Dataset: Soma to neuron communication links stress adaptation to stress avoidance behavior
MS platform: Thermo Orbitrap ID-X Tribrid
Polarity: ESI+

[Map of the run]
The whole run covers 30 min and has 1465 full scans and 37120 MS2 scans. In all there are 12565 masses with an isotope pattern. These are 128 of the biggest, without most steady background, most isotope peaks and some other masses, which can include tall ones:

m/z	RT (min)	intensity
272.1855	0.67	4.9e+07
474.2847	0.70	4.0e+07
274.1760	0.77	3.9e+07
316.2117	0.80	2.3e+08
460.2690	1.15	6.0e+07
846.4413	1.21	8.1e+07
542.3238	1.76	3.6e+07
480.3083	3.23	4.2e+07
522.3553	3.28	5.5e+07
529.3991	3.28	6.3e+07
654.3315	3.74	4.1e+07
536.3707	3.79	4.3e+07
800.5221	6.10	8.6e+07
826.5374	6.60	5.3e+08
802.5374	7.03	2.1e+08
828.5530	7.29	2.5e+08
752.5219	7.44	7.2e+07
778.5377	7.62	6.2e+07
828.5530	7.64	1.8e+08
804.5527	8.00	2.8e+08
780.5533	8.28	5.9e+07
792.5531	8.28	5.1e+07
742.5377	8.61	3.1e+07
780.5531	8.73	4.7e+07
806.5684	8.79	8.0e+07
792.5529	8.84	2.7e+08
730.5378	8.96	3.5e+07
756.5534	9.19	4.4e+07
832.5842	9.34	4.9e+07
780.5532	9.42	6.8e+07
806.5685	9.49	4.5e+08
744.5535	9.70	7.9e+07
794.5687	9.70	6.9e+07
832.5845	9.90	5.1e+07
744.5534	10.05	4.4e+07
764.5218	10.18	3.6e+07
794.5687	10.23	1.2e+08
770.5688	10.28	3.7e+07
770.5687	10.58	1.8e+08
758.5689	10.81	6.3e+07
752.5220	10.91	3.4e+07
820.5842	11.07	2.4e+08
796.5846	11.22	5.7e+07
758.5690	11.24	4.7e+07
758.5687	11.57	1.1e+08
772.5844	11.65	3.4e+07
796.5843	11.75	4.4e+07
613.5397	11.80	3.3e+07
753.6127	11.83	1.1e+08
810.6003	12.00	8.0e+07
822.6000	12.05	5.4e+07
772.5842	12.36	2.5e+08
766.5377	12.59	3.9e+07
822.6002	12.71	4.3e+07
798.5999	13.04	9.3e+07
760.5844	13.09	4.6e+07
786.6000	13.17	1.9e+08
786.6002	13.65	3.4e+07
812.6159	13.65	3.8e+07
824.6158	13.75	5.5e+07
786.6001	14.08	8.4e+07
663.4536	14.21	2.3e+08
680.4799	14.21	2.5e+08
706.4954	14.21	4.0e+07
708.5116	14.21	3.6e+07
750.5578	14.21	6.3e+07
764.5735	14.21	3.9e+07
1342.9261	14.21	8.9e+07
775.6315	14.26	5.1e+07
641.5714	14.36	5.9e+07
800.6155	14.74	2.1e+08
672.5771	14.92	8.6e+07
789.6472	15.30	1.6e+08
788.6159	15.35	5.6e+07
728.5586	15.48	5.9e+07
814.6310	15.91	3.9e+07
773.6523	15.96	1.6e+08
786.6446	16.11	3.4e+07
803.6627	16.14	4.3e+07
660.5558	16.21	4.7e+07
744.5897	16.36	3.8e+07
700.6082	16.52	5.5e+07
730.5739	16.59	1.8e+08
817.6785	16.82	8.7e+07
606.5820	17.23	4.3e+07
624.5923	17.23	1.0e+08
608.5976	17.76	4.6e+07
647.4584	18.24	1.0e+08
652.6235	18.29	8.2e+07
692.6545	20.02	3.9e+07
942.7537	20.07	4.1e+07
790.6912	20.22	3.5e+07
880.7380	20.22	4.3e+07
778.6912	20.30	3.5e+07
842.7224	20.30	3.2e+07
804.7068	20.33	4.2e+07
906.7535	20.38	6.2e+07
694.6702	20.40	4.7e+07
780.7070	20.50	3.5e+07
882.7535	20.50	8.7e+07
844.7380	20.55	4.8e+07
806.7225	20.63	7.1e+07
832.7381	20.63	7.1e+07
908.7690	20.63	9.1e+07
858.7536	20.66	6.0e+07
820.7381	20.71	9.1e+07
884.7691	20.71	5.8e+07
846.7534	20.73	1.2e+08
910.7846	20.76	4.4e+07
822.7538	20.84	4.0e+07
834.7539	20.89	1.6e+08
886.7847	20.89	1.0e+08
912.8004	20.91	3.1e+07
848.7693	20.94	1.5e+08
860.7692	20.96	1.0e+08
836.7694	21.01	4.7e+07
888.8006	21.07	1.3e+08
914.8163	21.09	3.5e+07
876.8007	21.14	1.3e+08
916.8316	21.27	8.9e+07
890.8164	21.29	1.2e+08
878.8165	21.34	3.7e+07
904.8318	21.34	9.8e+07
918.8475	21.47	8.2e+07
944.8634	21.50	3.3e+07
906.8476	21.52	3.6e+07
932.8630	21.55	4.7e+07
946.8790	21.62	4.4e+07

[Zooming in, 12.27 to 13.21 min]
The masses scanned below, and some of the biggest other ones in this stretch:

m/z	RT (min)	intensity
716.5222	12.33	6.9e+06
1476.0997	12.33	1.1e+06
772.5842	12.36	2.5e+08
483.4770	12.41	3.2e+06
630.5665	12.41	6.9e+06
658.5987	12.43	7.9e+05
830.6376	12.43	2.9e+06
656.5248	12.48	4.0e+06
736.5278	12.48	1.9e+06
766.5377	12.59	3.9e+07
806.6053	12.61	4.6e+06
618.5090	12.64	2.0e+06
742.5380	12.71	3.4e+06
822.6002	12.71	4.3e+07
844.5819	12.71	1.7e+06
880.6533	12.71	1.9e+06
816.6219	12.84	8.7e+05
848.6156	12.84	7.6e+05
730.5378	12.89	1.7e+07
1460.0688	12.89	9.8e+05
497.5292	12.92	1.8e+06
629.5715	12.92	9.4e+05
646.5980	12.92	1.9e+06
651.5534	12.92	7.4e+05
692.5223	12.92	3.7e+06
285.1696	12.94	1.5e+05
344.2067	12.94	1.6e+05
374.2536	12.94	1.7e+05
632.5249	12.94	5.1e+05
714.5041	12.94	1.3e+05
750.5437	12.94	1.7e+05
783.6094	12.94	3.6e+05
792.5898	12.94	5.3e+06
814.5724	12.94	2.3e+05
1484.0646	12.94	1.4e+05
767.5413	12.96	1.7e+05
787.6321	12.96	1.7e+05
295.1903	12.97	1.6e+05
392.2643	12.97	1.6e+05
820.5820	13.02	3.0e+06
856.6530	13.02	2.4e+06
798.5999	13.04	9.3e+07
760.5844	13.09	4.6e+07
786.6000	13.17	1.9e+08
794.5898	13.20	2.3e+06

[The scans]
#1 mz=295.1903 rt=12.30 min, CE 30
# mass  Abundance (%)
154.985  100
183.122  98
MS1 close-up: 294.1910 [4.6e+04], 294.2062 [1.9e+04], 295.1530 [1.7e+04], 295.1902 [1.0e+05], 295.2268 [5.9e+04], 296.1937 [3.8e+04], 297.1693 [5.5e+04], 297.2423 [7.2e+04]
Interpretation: Best ion formula, uncertain: C17H27O4+. A better scan would help confirm this. Some main peaks are unassigned, so the spectrum may be mixed.

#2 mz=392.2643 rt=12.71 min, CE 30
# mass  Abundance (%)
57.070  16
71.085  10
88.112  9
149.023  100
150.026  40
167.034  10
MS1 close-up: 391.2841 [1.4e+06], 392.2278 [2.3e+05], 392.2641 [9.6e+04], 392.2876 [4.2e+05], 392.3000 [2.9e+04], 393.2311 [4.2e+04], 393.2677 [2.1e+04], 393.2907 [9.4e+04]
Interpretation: Best ion formula, uncertain: C19H38NO7+. This ion alone may not settle the call. Confidence 0.77. The spectrum may be mixed.
Assigned peaks: 167.034 C8H7O4+ | 149.023 C8H5O3+ | 88.112 C5H14N+ | 71.085 C5H11+ | 57.070 C4H9+

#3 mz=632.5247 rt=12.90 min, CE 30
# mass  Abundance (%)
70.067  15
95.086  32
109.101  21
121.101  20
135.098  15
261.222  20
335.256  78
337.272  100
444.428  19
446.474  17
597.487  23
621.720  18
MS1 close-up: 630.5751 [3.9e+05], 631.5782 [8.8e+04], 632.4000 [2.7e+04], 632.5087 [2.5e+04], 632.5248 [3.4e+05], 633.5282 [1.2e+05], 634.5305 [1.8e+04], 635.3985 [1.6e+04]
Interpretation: Ion formula C39H70NO5+; adduct and structure open. Confidence 1.00. Likely class: Glycerolipids.
Assigned peaks: 597.487 C39H65O4+ (loss of H2O + NH3) | 337.272 C21H37O3+ | 335.256 C21H35O3+ | 121.101 C9H13+ | 109.101 C8H13+ | 95.086 C7H11+

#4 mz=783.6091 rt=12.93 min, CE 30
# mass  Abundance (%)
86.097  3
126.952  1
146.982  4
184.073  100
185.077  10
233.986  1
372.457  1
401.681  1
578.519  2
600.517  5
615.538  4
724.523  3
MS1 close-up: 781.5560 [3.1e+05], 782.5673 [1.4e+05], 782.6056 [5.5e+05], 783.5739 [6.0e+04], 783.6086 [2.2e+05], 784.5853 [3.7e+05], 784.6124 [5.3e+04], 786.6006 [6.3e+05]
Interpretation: Best ion formula, uncertain: C45H85NO7P+. The selected precursor is its M+1 isotope peak. Confidence 0.83.

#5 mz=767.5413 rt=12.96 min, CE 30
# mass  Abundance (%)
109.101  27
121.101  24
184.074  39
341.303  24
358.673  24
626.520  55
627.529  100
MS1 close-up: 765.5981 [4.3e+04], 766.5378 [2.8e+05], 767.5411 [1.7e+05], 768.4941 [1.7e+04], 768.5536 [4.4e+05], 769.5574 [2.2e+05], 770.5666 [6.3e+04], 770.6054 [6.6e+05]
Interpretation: Ion formula C43H77NO8P+; adduct and structure open. The selected precursor is its M+1 isotope peak.

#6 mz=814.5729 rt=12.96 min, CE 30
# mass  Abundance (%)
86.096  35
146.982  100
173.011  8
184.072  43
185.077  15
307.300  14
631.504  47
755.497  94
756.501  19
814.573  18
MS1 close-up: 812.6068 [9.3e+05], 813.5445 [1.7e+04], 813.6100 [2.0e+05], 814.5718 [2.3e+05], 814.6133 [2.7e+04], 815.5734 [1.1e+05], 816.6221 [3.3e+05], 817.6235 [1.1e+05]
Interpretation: Probably PC O-38:6, C46H82NO7P, as [M+Na]+. Confidence 0.88.
Assigned peaks: 814.573 precursor | 755.497 C43H73NaO7P+ (loss of C3H9N) | 146.982 C2H5NaO4P+ | 86.096 C5H12N+

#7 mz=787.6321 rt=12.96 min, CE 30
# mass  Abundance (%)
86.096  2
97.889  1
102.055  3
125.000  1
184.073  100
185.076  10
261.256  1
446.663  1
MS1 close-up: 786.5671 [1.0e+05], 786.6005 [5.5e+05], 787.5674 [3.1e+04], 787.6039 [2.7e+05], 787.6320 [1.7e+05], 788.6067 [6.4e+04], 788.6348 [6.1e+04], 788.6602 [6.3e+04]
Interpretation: Best ion formula, uncertain: C44H88N2O7P+. Confidence 0.58. The spectrum may be mixed.
Assigned peaks: 184.073 C5H15NO4P+

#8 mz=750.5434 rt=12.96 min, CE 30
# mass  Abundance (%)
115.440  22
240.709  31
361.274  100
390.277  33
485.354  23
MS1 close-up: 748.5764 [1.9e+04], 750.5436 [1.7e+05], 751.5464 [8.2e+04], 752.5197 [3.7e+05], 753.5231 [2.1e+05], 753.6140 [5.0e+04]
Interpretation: Ion formula C43H77NO7P+; adduct and structure open. Confidence 0.97. Likely class: Glycerophospholipids.
Assigned peaks: 390.277 C27H36NO+ | 361.274 C23H37O3+

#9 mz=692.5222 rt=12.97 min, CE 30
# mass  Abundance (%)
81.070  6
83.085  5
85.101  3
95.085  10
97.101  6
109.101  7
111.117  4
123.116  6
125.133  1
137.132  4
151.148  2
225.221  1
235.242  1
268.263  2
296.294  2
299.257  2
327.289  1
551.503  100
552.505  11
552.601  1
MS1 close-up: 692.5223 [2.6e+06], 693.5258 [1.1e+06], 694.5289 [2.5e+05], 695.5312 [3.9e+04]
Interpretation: phosphatidylethanolamine; PE 32:0; C37H74NO8P; [M+H]+. Only the total of carbons and double bonds is known.
Assigned peaks: 551.503 C35H67O4+ (loss of C2H8NO4P) | 137.132 C10H17+ | 123.116 C9H15+ | 109.101 C8H13+ | 97.101 C7H13+ | 95.085 C7H11+ | 83.085 C6H11+ | 81.070 C6H9+

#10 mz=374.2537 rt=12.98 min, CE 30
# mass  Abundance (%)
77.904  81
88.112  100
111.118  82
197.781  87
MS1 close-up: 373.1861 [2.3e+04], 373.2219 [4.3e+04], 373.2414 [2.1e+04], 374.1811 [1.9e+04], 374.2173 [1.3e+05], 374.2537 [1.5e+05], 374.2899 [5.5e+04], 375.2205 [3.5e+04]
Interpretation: Best ion formula, uncertain: C19H36NO6+. A better scan would help confirm this. The spectrum may be mixed.

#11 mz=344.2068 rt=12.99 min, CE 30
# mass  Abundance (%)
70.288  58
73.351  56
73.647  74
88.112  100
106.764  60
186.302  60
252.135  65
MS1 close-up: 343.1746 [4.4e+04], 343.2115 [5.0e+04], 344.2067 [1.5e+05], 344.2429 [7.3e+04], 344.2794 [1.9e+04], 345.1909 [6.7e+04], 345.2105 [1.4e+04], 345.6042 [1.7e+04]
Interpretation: Best ion formula, uncertain: C17H30NO6+. This ion alone may not settle the call. Some main peaks are unassigned, so the spectrum may be mixed.

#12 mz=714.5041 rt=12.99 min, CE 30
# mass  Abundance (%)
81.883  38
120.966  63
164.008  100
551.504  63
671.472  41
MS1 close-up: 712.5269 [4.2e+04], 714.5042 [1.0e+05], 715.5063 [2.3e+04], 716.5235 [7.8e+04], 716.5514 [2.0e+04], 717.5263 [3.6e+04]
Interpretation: Appears at about the same time as scan 9, and the two masses fit one molecule, C37H74NO8P, as [M+H]+ there and [M+Na]+ here. Probably PE 32:0, C37H74NO8P, as [M+Na]+. Confidence 0.82.
Assigned peaks: 164.008 C2H8NNaO4P+

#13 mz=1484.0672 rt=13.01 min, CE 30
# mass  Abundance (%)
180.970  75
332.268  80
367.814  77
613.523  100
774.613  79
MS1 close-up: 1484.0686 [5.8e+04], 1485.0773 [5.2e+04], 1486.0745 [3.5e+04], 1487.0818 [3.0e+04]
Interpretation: Best ion formula, uncertain: C82H153N2O16P2+. This ion alone may not settle the call. Some main peaks are unassigned, so the spectrum may be mixed.

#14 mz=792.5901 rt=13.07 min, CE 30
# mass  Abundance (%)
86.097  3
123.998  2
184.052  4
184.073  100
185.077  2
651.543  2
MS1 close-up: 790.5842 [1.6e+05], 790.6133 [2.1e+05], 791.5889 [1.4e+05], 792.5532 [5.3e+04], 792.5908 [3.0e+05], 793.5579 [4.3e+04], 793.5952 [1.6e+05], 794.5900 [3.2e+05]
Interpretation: Appears at about the same time as scan 6, and together they fit one molecule, C46H82NO7P, as [M+Na]+ there and [M+H]+ here. Level 3: PC O-38:6 | C46H82NO7P | [M+H]+.
Assigned peaks: 184.073 C5H15NO4P+

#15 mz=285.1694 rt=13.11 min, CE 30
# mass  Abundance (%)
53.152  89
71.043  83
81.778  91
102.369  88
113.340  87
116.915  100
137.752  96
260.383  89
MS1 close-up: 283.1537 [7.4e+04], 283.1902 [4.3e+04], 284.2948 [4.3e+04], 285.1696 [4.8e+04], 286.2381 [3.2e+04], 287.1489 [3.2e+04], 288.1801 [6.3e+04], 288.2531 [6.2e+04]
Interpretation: Best ion formula, uncertain: C15H25O5+. This ion alone may not settle the call. Some main peaks are unassigned, so the spectrum may be mixed.

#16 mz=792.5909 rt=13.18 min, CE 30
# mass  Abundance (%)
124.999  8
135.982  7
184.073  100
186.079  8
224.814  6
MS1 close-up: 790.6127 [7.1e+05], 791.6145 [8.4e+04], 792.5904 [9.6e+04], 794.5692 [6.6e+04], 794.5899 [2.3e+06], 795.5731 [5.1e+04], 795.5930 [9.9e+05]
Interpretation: This mass peaks at the same time as that of scan 6, and together they fit one molecule, C46H82NO7P, as [M+Na]+ there and [M+H]+ here. [M+H]+ of PC O-38:6, C46H82NO7P (rule-based lipid annotation). Sum composition; the individual chains are not resolved.
Assigned peaks: 184.073 C5H15NO4P+ | 124.999 C2H6O4P+

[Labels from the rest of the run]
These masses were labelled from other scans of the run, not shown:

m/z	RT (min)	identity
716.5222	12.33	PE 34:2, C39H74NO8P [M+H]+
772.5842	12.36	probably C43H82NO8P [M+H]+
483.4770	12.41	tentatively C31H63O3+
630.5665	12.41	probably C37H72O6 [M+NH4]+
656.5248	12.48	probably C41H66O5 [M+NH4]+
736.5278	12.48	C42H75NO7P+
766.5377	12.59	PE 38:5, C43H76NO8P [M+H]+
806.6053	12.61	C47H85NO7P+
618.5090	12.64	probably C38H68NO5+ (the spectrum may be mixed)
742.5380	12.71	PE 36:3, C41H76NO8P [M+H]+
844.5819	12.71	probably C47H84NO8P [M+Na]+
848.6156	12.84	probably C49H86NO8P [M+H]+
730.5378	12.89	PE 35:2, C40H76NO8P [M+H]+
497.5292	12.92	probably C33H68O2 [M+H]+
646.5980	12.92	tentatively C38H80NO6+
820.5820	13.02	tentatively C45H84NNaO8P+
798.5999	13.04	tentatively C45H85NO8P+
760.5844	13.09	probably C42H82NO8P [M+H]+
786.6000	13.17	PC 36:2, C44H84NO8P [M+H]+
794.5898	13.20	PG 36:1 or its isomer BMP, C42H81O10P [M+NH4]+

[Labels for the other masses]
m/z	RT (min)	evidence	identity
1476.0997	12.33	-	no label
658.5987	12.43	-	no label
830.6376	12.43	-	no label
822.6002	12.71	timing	probably [M+H]+ of the molecule that gives 844.5819 (C47H84NO8P)
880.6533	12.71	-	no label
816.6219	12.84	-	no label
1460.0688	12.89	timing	probably [2M+H]+ of the molecule that gives 730.5378 (PE 35:2)
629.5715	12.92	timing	probably [M+H]+ of the molecule that gives 646.5980 (tentatively C38H76O6)
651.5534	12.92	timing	probably [M+Na]+ of the molecule that gives 646.5980 (tentatively C38H76O6)
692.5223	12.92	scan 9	PE 32:0, C37H74NO8P [M+H]+
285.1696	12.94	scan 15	tentatively C15H25O5+ (the spectrum may be mixed)
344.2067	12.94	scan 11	tentatively C17H30NO6+ (the spectrum may be mixed)
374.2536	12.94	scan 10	tentatively C19H36NO6+ (the spectrum may be mixed)
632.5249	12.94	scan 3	C39H70NO5+
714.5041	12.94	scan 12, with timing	probably [M+Na]+ of the molecule that gives 692.5223 (PE 32:0)
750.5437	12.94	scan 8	C43H77NO7P+
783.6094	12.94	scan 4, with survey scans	probably an isotope peak of 782.6050
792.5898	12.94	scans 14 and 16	PC O-38:6, C46H82NO7P [M+H]+
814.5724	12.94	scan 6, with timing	probably [M+Na]+ of the molecule that gives 792.5898 (PC O-38:6)
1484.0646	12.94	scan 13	tentatively C82H153N2O16P2+ (the spectrum may be mixed)
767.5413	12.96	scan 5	perhaps an isotope peak of C43H77NO8P+
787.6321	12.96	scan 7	tentatively C44H88N2O7P+ (the spectrum may be mixed)
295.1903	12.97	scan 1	tentatively C17H27O4+ (the spectrum may be mixed)
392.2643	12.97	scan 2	tentatively C19H38NO7+ (the spectrum may be mixed)
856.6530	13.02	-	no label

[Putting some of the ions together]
- At 12.71 min, 2 masses probably come from one molecule, C47H84NO8P: 844.5819 [M+Na]+ and 822.6002 [M+H]+.
- At 12.89 min, 2 masses probably come from one molecule, PE 35:2 (C40H76NO8P): 730.5378 [M+H]+ and 1460.0688 [2M+H]+.
- At 12.92 min, 2 masses probably come from one molecule, PE 32:0 (C37H74NO8P): 692.5223 [M+H]+ and 714.5041 [M+Na]+.
- At 12.92 min, 3 masses probably come from one molecule, C38H76O6: 646.5980 [M+NH4]+, 629.5715 [M+H]+ and 651.5534 [M+Na]+.
- At 12.94 min, 2 masses probably come from one molecule, PC O-38:6 (C46H82NO7P): 792.5898 [M+H]+ and 814.5724 [M+Na]+.